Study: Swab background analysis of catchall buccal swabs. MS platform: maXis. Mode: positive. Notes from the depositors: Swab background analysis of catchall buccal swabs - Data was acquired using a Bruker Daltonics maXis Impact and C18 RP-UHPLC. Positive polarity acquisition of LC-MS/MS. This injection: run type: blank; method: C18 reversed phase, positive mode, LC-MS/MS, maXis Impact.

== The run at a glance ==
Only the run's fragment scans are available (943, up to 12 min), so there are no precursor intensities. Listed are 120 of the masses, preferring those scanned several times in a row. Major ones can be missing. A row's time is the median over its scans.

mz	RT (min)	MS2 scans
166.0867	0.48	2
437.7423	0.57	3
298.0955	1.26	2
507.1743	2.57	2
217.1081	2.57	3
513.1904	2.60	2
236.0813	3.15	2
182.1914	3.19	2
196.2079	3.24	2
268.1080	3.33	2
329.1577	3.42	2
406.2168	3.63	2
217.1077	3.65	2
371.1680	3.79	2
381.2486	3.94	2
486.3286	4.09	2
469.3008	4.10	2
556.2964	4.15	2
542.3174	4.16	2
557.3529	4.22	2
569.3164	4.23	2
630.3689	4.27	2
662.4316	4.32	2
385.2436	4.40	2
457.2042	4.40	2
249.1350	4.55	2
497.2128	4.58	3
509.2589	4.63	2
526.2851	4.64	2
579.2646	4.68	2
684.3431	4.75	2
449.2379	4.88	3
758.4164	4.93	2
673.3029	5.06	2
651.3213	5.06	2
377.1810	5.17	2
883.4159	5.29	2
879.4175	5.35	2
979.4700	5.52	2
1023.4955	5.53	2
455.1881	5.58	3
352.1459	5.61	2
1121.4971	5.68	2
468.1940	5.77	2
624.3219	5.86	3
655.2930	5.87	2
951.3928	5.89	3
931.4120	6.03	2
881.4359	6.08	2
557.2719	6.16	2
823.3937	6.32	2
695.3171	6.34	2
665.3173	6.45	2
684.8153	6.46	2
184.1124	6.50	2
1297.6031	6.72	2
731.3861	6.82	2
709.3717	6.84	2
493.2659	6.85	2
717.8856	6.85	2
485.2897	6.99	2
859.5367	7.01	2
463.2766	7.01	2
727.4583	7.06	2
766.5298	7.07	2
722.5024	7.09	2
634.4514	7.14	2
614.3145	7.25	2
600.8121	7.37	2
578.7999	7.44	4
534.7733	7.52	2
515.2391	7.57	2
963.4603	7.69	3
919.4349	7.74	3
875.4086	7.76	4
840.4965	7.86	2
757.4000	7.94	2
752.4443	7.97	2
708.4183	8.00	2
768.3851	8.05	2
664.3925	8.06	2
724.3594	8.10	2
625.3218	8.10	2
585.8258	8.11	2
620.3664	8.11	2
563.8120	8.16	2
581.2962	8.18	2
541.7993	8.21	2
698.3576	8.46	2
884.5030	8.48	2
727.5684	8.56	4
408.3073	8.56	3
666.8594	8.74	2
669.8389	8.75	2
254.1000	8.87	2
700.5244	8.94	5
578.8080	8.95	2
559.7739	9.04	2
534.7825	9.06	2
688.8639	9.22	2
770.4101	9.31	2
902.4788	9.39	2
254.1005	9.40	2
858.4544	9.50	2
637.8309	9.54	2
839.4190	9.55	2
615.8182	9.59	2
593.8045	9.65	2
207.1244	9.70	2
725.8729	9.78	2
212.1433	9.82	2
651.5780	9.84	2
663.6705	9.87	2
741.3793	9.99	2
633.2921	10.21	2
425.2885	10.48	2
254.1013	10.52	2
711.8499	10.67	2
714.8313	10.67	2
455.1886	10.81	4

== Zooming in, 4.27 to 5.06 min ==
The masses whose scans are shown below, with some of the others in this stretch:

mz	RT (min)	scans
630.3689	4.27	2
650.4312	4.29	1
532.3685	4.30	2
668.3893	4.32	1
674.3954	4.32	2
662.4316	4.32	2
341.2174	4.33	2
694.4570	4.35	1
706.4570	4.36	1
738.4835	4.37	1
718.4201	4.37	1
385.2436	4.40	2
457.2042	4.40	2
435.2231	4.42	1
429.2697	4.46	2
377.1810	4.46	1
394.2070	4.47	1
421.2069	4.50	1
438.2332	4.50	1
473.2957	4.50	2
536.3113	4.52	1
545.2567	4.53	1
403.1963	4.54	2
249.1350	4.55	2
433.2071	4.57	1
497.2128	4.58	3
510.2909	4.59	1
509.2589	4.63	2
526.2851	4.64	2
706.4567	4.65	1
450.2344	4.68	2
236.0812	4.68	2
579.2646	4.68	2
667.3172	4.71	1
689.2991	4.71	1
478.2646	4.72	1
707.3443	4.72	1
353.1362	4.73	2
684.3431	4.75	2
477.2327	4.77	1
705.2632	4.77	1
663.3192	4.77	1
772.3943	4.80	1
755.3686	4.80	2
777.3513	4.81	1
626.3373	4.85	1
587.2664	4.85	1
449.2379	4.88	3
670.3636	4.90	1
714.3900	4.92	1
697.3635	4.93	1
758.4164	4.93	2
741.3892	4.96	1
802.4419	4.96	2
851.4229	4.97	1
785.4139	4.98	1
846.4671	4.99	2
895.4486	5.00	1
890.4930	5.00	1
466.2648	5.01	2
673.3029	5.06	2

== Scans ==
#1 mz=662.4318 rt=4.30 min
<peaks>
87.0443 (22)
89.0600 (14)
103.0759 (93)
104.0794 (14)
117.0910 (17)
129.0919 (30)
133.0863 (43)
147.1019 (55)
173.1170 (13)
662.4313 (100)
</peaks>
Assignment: Likely formula C30H60O14 ([M+NH4]+, ion C30H64NO14+).
Fragment ions:
m/z 662.4313 C30H64NO14+ (precursor)
m/z 173.1170 C9H17O3+
m/z 133.0863 C6H13O3+
m/z 129.0919 C7H13O2+
m/z 117.0910 C6H13O2+
m/z 103.0759 C5H11O2+
m/z 89.0600 C4H9O2+
m/z 87.0443 C4H7O2+

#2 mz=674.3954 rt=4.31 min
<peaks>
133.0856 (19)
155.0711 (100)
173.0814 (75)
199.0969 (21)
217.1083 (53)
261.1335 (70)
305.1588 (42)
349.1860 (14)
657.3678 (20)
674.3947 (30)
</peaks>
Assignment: Likely formula C30H56O15 ([M+NH4]+, ion C30H60NO15+).
Fragment ions:
m/z 674.3947 C30H60NO15+ (precursor)
m/z 657.3678 C30H57O15+ loss of NH3
m/z 349.1860 C16H29O8+
m/z 305.1588 C14H25O7+
m/z 261.1335 C12H21O6+
m/z 217.1083 C10H17O5+
m/z 199.0969 C10H15O4+
m/z 173.0814 C8H13O4+
m/z 155.0711 C8H11O3+
m/z 133.0856 C6H13O3+

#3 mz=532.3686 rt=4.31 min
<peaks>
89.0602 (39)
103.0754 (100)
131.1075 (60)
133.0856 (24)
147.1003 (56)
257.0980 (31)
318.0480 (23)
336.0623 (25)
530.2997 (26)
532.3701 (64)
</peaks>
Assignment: Likely formula C24H50O11 ([M+NH4]+, ion C24H54NO11+). Likely class: Organooxygen compounds. A better scan would help confirm this.
Fragment ions:
m/z 532.3701 C24H54NO11+ (precursor)
m/z 133.0856 C6H13O3+
m/z 131.1075 C7H15O2+
m/z 103.0754 C5H11O2+
m/z 89.0602 C4H9O2+

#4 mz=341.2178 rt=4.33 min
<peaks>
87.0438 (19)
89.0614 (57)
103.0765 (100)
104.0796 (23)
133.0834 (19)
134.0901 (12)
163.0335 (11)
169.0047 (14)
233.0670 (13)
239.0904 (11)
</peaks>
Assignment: Likely formula C15H32O8 ([M+H]+, ion C15H33O8+). A better scan would help confirm this.
Fragment ions:
m/z 103.0765 C5H11O2+
m/z 89.0614 C4H9O2+
m/z 87.0438 C4H7O2+
Candidates for C15H32O8 [M+H]+, with the chance of each:
COCCOCCOCCOCCOCCOCCOCCO (0.31)
COCCOCCOCCOCOCCOCCOCCOC (0.03)
none of these (0.66)

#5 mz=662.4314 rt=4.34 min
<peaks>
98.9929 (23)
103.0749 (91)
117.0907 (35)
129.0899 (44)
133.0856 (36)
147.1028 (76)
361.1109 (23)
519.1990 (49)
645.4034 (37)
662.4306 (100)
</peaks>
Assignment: Ion formula C30H64NO14+; adduct and structure open. A better scan would help confirm this.
Fragment ions:
m/z 662.4306 C30H64NO14+ (precursor)
m/z 645.4034 C30H61O14+ loss of NH3
m/z 133.0856 C6H13O3+
m/z 129.0899 C7H13O2+
m/z 117.0907 C6H13O2+
m/z 103.0749 C5H11O2+

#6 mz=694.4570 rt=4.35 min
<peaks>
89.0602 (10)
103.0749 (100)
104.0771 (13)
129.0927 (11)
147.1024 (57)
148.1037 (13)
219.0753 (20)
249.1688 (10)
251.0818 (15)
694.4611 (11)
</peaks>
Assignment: Small ions: 129.0927 C7H13O2+, 89.0602 C4H9O2+.

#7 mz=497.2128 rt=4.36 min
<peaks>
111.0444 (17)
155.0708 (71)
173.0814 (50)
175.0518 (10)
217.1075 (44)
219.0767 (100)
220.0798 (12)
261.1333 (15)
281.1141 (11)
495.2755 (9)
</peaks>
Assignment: Reads as magnesium adduct ion (MgC17H37N4O9S+).

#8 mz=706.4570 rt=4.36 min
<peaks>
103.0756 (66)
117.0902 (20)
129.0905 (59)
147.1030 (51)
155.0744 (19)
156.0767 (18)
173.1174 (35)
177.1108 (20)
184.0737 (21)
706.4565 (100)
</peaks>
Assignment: Not annotated.

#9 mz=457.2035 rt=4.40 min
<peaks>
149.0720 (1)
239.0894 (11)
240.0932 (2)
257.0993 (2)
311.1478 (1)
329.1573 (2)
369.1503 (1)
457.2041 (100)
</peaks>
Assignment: Likely formula C20H34O10 ([M+Na]+, ion C20H34NaO10+). Likely class: Carboxylic acids and derivatives. This ion alone may not settle the call.
Fragment ions:
m/z 457.2041 C20H34NaO10+ (precursor)
m/z 369.1503 C16H26NaO8+ loss of C4H8O2
m/z 311.1478 C14H24NaO6+

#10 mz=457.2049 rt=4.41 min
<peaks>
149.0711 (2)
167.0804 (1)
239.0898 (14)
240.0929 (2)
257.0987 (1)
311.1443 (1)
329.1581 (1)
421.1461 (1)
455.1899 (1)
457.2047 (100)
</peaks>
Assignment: Likely formula C20H34O10 ([M+Na]+, ion C20H34NaO10+). Likely class: Carboxylic acids and derivatives. This ion alone may not settle the call.
Fragment ions:
m/z 457.2047 C20H34NaO10+ (precursor)
m/z 311.1443 C14H24NaO6+
m/z 257.0987 C10H18NaO6+

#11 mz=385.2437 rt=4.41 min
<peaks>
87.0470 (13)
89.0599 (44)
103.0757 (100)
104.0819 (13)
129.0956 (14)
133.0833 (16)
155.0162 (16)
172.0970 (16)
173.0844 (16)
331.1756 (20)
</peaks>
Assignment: Tentative composition C17H37O9+. A better scan would help confirm this. Much of the strong signal is not assigned to this ion.

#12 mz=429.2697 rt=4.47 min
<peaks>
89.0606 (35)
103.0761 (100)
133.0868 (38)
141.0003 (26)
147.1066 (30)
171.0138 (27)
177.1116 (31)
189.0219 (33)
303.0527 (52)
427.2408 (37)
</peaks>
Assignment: Tentative composition C19H41O10+. Much of the strong signal is not assigned to this ion.

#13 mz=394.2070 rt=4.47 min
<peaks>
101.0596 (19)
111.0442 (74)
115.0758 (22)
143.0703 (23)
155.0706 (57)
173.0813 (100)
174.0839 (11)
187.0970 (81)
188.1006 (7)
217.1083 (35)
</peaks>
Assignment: Likely formula C17H28O9 ([M+NH4]+, ion C17H32NO9+). Likely class: Carboxylic acids and derivatives.
Fragment ions:
m/z 217.1083 C10H17O5+
m/z 187.0970 C9H15O4+
m/z 173.0813 C8H13O4+
m/z 155.0706 C8H11O3+
m/z 143.0703 C7H11O3+
m/z 115.0758 C6H11O2+
m/z 111.0442 C6H7O2+
m/z 101.0596 C5H9O2+
Candidates for C17H28O9 [M+NH4]+, with the chance of each:
COC(=O)CCCCC(=O)OCCOCCOC(=O)CCCCC(=O)O (in silico) (0.14)
none of these (0.86)

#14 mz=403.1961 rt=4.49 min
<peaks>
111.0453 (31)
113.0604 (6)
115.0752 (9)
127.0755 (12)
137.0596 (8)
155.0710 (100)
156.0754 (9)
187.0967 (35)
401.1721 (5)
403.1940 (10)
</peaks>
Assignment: Ion formula C19H31O9+; adduct and structure open. This ion alone may not settle the call.
Fragment ions:
m/z 403.1940 C19H31O9+ (precursor)
m/z 187.0967 C9H15O4+
m/z 155.0710 C8H11O3+
m/z 137.0596 C8H9O2+
m/z 127.0755 C7H11O2+
m/z 115.0752 C6H11O2+
m/z 113.0604 C6H9O2+
m/z 111.0453 C6H7O2+

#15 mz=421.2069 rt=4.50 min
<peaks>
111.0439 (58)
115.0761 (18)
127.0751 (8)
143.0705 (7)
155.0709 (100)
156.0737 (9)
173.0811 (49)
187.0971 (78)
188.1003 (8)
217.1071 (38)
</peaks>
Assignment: Likely formula C19H32O10 ([M+H]+, ion C19H33O10+). Likely class: Carboxylic acids and derivatives.
Fragment ions:
m/z 217.1071 C10H17O5+
m/z 187.0971 C9H15O4+
m/z 173.0811 C8H13O4+
m/z 155.0709 C8H11O3+
m/z 143.0705 C7H11O3+
m/z 127.0751 C7H11O2+
m/z 115.0761 C6H11O2+
m/z 111.0439 C6H7O2+
Candidates for C19H32O10 [M+H]+, with the chance of each:
COC(=O)CCCCC(=O)OCCOCCOC(=O)CCCCC(=O)OCCO (in silico) (0.13)
none of these (0.87)

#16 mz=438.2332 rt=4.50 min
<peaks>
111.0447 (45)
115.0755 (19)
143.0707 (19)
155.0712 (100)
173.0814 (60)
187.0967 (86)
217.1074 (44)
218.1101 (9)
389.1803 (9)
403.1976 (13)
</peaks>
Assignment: Elutes with scan 15, and together they fit one molecule, C19H32O10, as [M+H]+ there and [M+NH4]+ here. The ion is then C19H36NO10+.
Fragment ions:
m/z 403.1976 C19H31O9+ loss of H2O + NH3
m/z 389.1803 C18H29O9+
m/z 217.1074 C10H17O5+
m/z 187.0967 C9H15O4+
m/z 173.0814 C8H13O4+
m/z 155.0712 C8H11O3+
m/z 143.0707 C7H11O3+
m/z 115.0755 C6H11O2+
m/z 111.0447 C6H7O2+

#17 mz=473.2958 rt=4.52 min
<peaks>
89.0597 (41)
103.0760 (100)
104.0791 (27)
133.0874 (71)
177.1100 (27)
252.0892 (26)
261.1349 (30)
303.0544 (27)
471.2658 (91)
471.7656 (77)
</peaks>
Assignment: Likely formula C21H44O11 ([M+H]+, ion C21H45O11+). Much of the strong signal is not assigned to this ion.

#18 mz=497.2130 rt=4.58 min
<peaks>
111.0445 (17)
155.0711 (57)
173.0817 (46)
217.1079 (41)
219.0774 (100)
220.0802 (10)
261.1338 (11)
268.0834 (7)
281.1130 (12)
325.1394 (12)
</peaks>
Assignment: Reads as magnesium adduct ion (MgC17H37N4O9S+).

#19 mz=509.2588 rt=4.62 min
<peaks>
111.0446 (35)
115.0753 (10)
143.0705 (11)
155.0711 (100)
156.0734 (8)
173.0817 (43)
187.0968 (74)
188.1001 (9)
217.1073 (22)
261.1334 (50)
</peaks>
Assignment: Likely formula C23H40O12 ([M+H]+, ion C23H41O12+). Likely class: Carboxylic acids and derivatives.
Fragment ions:
m/z 261.1334 C12H21O6+
m/z 217.1073 C10H17O5+
m/z 187.0968 C9H15O4+
m/z 173.0817 C8H13O4+
m/z 155.0711 C8H11O3+
m/z 143.0705 C7H11O3+
m/z 115.0753 C6H11O2+
m/z 111.0446 C6H7O2+
Candidates for C23H40O12 [M+H]+, with the chance of each:
COCCOC(=O)CCCCC(=O)OCCOCCOC(=O)CCCCC(=O)OCCOCCO (in silico) (0.07)
COC(=O)CCCCC(=O)OCCOCCOC(=O)CCCCC(=O)OCCOCCOCCO (in silico) (0.03)
none of these (0.90)

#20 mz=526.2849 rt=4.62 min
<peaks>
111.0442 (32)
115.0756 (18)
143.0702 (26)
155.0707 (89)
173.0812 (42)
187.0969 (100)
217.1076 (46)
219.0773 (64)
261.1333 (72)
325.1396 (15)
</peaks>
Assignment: Elutes with scan 19, and the two masses fit one molecule, C23H40O12, as [M+H]+ there and [M+NH4]+ here. That would make the ion C23H44NO12+.
Fragment ions:
m/z 261.1333 C12H21O6+
m/z 217.1076 C10H17O5+
m/z 187.0969 C9H15O4+
m/z 173.0812 C8H13O4+
m/z 155.0707 C8H11O3+
m/z 143.0702 C7H11O3+
m/z 115.0756 C6H11O2+
m/z 111.0442 C6H7O2+

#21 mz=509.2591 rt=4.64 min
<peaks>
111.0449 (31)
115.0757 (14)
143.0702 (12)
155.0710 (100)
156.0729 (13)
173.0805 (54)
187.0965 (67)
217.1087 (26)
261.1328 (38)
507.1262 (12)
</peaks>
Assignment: Likely formula C23H40O12 ([M+H]+, ion C23H41O12+). Likely class: Carboxylic acids and derivatives.
Fragment ions:
m/z 261.1328 C12H21O6+
m/z 217.1087 C10H17O5+
m/z 187.0965 C9H15O4+
m/z 173.0805 C8H13O4+
m/z 155.0710 C8H11O3+
m/z 143.0702 C7H11O3+
m/z 115.0757 C6H11O2+
m/z 111.0449 C6H7O2+
Candidates for C23H40O12 [M+H]+, with the chance of each:
COCCOC(=O)CCCCC(=O)OCCOCCOC(=O)CCCCC(=O)OCCOCCO (in silico) (0.07)
COC(=O)CCCCC(=O)OCCOCCOC(=O)CCCCC(=O)OCCOCCOCCO (in silico) (0.03)
none of these (0.90)

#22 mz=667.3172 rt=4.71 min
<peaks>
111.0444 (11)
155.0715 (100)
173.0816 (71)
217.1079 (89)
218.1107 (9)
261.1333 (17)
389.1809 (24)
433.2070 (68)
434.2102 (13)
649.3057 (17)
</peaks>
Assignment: Likely formula C30H50O16 ([M+H]+, ion C30H51O16+). Likely class: Carboxylic acids and derivatives.
Fragment ions:
m/z 649.3057 C30H49O15+ loss of H2O
m/z 433.2070 C20H33O10+
m/z 389.1809 C18H29O9+
m/z 261.1333 C12H21O6+
m/z 217.1079 C10H17O5+
m/z 173.0816 C8H13O4+
m/z 155.0715 C8H11O3+
m/z 111.0444 C6H7O2+

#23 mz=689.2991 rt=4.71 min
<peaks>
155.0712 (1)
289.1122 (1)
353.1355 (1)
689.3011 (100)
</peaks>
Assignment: Appears at about the same time as scan 22, and the two masses fit one molecule, C30H50O16, as [M+H]+ there and [M+Na]+ here. So this ion is probably C30H50NaO16+.
Fragment ions:
m/z 689.3011 C30H50NaO16+ (precursor)
m/z 289.1122 C9H21O10+
m/z 155.0712 C8H11O3+

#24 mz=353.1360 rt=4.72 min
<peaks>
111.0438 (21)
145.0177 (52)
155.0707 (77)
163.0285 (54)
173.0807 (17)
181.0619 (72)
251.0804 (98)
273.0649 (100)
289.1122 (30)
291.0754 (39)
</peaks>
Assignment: Ranked ion formulas (unconfirmed): C11H26N2NaO7S+ 0.21.

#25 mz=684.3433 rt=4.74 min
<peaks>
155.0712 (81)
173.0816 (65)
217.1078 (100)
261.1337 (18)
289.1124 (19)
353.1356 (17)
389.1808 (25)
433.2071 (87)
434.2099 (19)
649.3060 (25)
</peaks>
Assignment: Comes out with scan 22, and the two masses fit one molecule, C30H50O16, as [M+H]+ there and [M+NH4]+ here. So this ion is probably C30H54NO16+.
Fragment ions:
m/z 649.3060 C30H49O15+ loss of H2O + NH3
m/z 433.2071 C20H33O10+
m/z 389.1808 C18H29O9+
m/z 289.1124 C9H21O10+
m/z 261.1337 C12H21O6+
m/z 217.1078 C10H17O5+
m/z 173.0816 C8H13O4+
m/z 155.0712 C8H11O3+
Candidates for C30H50O16 [M+NH4]+, with the chance of each:
O=C(CCCCC(=O)OCCOCCOC(=O)CCCCC(=O)OCCOCCOC(=O)CCCCC(=O)OCCO)OCCO (in silico) (0.07)
O=C(O)CCCCC(=O)OCCOCCOC(=O)CCCCC(=O)OCCOCCOC(=O)CCCCC(=O)OCCOCCO (in silico) (0.06)
none of these (0.87)

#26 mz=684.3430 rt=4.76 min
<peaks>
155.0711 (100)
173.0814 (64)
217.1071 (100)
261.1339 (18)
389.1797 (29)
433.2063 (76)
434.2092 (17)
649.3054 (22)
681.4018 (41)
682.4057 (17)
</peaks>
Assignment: Appears at about the same time as scan 22, and together they fit one molecule, C30H50O16, as [M+H]+ there and [M+NH4]+ here. That would make the ion C30H54NO16+.
Fragment ions:
m/z 649.3054 C30H49O15+ loss of H2O + NH3
m/z 433.2063 C20H33O10+
m/z 389.1797 C18H29O9+
m/z 261.1339 C12H21O6+
m/z 217.1071 C10H17O5+
m/z 173.0814 C8H13O4+
m/z 155.0711 C8H11O3+
Candidates for C30H50O16 [M+NH4]+, with the chance of each:
O=C(CCCCC(=O)OCCOCCOC(=O)CCCCC(=O)OCCOCCOC(=O)CCCCC(=O)OCCO)OCCO (in silico) (0.07)
O=C(O)CCCCC(=O)OCCOCCOC(=O)CCCCC(=O)OCCOCCOC(=O)CCCCC(=O)OCCOCCO (in silico) (0.06)
none of these (0.87)

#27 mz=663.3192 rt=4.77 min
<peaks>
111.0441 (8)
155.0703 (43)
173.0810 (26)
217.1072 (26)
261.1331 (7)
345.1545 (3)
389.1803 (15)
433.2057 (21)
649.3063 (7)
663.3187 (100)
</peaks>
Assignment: Ranked ion formulas (unconfirmed): C31H51O15+ 0.19; C38H47O10+ 0.11.

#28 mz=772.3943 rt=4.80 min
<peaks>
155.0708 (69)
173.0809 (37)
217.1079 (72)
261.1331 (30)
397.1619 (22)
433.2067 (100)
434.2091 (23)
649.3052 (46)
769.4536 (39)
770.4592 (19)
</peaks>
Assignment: Tentative composition C34H62NO18+. This ion alone may not settle the call.
Fragment ions:
m/z 433.2067 C20H33O10+
m/z 261.1331 C12H21O6+
m/z 217.1079 C10H17O5+
m/z 173.0809 C8H13O4+
m/z 155.0708 C8H11O3+

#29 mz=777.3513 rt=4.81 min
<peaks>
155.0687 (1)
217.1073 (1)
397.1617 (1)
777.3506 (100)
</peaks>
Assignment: Ion formula C34H58NaO18+; adduct and structure open. This ion alone may not settle the call.

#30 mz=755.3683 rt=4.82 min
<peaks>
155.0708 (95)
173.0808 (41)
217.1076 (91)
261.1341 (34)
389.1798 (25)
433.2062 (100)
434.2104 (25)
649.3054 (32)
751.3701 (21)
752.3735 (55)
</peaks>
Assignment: Ion formula C34H59O18+; adduct and structure open.
Fragment ions:
m/z 649.3054 C30H49O15+
m/z 433.2062 C20H33O10+
m/z 261.1341 C12H21O6+
m/z 217.1076 C10H17O5+
m/z 173.0808 C8H13O4+
m/z 155.0708 C8H11O3+

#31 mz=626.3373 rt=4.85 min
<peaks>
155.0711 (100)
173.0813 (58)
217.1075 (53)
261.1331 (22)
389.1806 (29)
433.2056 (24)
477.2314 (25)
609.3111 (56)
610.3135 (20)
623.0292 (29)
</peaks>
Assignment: Ion formula C28H52NO14+; adduct and structure open.
Fragment ions:
m/z 609.3111 C28H49O14+ loss of NH3
m/z 477.2314 C22H37O11+
m/z 433.2056 C20H33O10+
m/z 389.1806 C18H29O9+
m/z 261.1331 C12H21O6+
m/z 217.1075 C10H17O5+
m/z 173.0813 C8H13O4+
m/z 155.0711 C8H11O3+

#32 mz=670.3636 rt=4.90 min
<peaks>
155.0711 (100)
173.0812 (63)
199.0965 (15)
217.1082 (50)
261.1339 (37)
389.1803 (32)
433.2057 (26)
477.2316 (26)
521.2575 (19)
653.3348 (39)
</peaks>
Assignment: Likely formula C30H52O15 ([M+NH4]+, ion C30H56NO15+). Likely class: Carboxylic acids and derivatives.
Fragment ions:
m/z 653.3348 C30H53O15+ loss of NH3
m/z 521.2575 C24H41O12+
m/z 477.2316 C22H37O11+
m/z 433.2057 C20H33O10+
m/z 389.1803 C18H29O9+
m/z 261.1339 C12H21O6+
m/z 217.1082 C10H17O5+
m/z 199.0965 C10H15O4+
m/z 173.0812 C8H13O4+
m/z 155.0711 C8H11O3+

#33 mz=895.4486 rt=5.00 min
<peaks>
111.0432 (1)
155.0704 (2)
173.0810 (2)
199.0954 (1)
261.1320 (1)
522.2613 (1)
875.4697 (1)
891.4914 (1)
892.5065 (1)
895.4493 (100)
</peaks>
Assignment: Tentative composition C40H72NaO20+. This ion alone may not settle the call.
Fragment ions:
m/z 895.4493 C40H72NaO20+ (precursor)
m/z 173.0810 C8H13O4+
m/z 155.0704 C8H11O3+

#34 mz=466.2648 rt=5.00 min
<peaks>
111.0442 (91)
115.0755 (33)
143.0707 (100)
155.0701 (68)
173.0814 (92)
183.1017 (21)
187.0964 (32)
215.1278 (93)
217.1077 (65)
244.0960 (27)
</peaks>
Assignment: Ion formula C21H40NO10+; adduct and structure open.
Fragment ions:
m/z 244.0960 C14H14NO3+
m/z 217.1077 C10H17O5+
m/z 215.1278 C11H19O4+
m/z 187.0964 C9H15O4+
m/z 183.1017 C10H15O3+
m/z 173.0814 C8H13O4+
m/z 155.0701 C8H11O3+
m/z 143.0707 C7H11O3+
m/z 115.0755 C6H11O2+
m/z 111.0442 C6H7O2+

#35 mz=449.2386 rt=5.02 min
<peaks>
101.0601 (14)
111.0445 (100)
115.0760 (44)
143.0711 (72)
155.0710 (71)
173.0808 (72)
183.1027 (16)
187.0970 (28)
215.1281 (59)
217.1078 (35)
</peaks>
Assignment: Ion formula C21H37O10+; adduct and structure open. This ion alone may not settle the call.
Fragment ions:
m/z 217.1078 C10H17O5+
m/z 215.1281 C11H19O4+
m/z 187.0970 C9H15O4+
m/z 183.1027 C10H15O3+
m/z 173.0808 C8H13O4+
m/z 155.0710 C8H11O3+
m/z 143.0711 C7H11O3+
m/z 115.0760 C6H11O2+
m/z 111.0445 C6H7O2+
m/z 101.0601 C5H9O2+

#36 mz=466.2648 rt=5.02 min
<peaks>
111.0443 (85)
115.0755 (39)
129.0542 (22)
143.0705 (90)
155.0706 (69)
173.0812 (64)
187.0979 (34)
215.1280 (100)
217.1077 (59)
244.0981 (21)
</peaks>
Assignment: Ion formula C21H40NO10+; adduct and structure open.
Fragment ions:
m/z 244.0981 C14H14NO3+
m/z 217.1077 C10H17O5+
m/z 215.1280 C11H19O4+
m/z 187.0979 C9H15O4+
m/z 173.0812 C8H13O4+
m/z 155.0706 C8H11O3+
m/z 143.0705 C7H11O3+
m/z 129.0542 C6H9O3+
m/z 115.0755 C6H11O2+
m/z 111.0443 C6H7O2+

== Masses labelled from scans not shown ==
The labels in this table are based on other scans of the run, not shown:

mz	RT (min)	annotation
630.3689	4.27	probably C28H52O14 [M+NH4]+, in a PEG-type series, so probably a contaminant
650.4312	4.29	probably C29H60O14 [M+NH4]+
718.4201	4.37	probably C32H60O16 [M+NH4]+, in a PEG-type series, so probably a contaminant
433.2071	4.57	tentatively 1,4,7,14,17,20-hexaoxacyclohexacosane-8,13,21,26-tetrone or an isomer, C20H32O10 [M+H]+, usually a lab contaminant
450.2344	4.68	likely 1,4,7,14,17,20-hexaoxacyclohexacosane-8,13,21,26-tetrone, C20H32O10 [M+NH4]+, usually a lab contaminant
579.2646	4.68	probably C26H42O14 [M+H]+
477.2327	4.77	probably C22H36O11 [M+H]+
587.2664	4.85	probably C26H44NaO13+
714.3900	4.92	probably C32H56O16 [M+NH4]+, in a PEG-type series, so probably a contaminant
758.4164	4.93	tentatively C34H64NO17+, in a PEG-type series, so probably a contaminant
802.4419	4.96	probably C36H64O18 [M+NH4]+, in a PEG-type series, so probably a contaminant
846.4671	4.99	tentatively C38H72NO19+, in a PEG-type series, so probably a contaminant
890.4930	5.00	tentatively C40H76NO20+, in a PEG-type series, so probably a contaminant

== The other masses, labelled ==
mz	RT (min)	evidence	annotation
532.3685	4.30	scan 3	probably C24H50O11 [M+NH4]+
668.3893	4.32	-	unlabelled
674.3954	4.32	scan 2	probably C30H56O15 [M+NH4]+, in a PEG-type series, so probably a contaminant
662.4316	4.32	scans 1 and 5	probably C30H60O14 [M+NH4]+, in a PEG-type series, so probably a contaminant
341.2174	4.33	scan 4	probably C15H32O8 [M+H]+
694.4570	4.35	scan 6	unlabelled
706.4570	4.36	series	probably a PEG-type polymer or detergent, one of a series with steps of C2H4O
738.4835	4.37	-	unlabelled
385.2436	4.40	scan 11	tentatively C17H37O9+ (the spectrum may be mixed)
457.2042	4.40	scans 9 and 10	probably C20H34O10 [M+Na]+
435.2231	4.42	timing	probably [M+H]+ of the molecule that gives 457.2042 (C20H34O10)
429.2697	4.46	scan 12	tentatively C19H41O10+ (the spectrum may be mixed)
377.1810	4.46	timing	probably [M+H]+ of the molecule that gives 394.2070 (C17H28O9)
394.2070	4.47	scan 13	probably C17H28O9 [M+NH4]+
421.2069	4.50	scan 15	probably C19H32O10 [M+H]+
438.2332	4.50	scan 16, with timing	probably [M+NH4]+ of the molecule that gives 421.2069 (C19H32O10)
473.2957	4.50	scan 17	probably C21H44O11 [M+H]+ (the spectrum may be mixed)
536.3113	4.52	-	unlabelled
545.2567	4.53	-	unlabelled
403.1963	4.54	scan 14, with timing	probably [M+H-H2O]+ of the molecule that gives 421.2069 (C19H32O10)
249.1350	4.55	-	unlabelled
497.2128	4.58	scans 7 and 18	probably a magnesium adduct ion
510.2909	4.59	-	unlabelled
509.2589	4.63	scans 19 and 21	probably C23H40O12 [M+H]+
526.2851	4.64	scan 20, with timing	probably [M+NH4]+ of the molecule that gives 509.2589 (C23H40O12)
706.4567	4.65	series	probably a PEG-type polymer or detergent, one of a series with steps of C2H4O
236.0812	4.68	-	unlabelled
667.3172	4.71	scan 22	probably C30H50O16 [M+H]+
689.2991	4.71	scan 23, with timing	probably [M+Na]+ of the molecule that gives 667.3172 (C30H50O16)
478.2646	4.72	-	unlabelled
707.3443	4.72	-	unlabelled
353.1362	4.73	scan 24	unlabelled
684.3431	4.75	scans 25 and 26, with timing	probably [M+NH4]+ of the molecule that gives 667.3172 (C30H50O16)
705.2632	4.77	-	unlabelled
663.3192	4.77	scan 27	unlabelled
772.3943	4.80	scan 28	tentatively C34H62NO18+
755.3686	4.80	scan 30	C34H59O18+
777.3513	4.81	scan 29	probably C34H58NaO18+
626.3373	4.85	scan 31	C28H52NO14+, in a PEG-type series, so probably a contaminant
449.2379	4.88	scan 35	probably C21H37O10+
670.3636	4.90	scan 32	probably C30H52O15 [M+NH4]+, in a PEG-type series, so probably a contaminant
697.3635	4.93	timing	probably [M+H]+ of the molecule that gives 714.3900 (C32H56O16), in a PEG-type series, so probably a contaminant
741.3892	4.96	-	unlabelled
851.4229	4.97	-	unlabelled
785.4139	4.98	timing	probably [M+H]+ of the molecule that gives 802.4419 (C36H64O18), in a PEG-type series, so probably a contaminant
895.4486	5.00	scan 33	tentatively C40H72NaO20+
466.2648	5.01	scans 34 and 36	C21H40NO10+
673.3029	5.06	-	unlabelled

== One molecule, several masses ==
- At 4.40 min, 2 masses probably come from one molecule, C20H34O10: 457.2042 [M+Na]+ and 435.2231 [M+H]+.
- At 4.47 min, 2 masses probably come from one molecule, C17H28O9: 394.2070 [M+NH4]+ and 377.1810 [M+H]+.
- At 4.50 min, 3 masses probably come from one molecule, C19H32O10: 421.2069 [M+H]+, 438.2332 [M+NH4]+ and 403.1963 [M+H-H2O]+.
- At 4.63 min, 2 masses probably come from one molecule, C23H40O12: 509.2589 [M+H]+ and 526.2851 [M+NH4]+.
- At 4.71 min, 3 masses probably come from one molecule, C30H50O16: 667.3172 [M+H]+, 689.2991 [M+Na]+ and 684.3431 [M+NH4]+.
- At 4.92 min, 2 masses probably come from one molecule, C32H56O16, in a PEG-type series, so probably a contaminant: 714.3900 [M+NH4]+ and 697.3635 [M+H]+.
- At 4.96 min, 2 masses probably come from one molecule, C36H64O18, in a PEG-type series, so probably a contaminant: 802.4419 [M+NH4]+ and 785.4139 [M+H]+.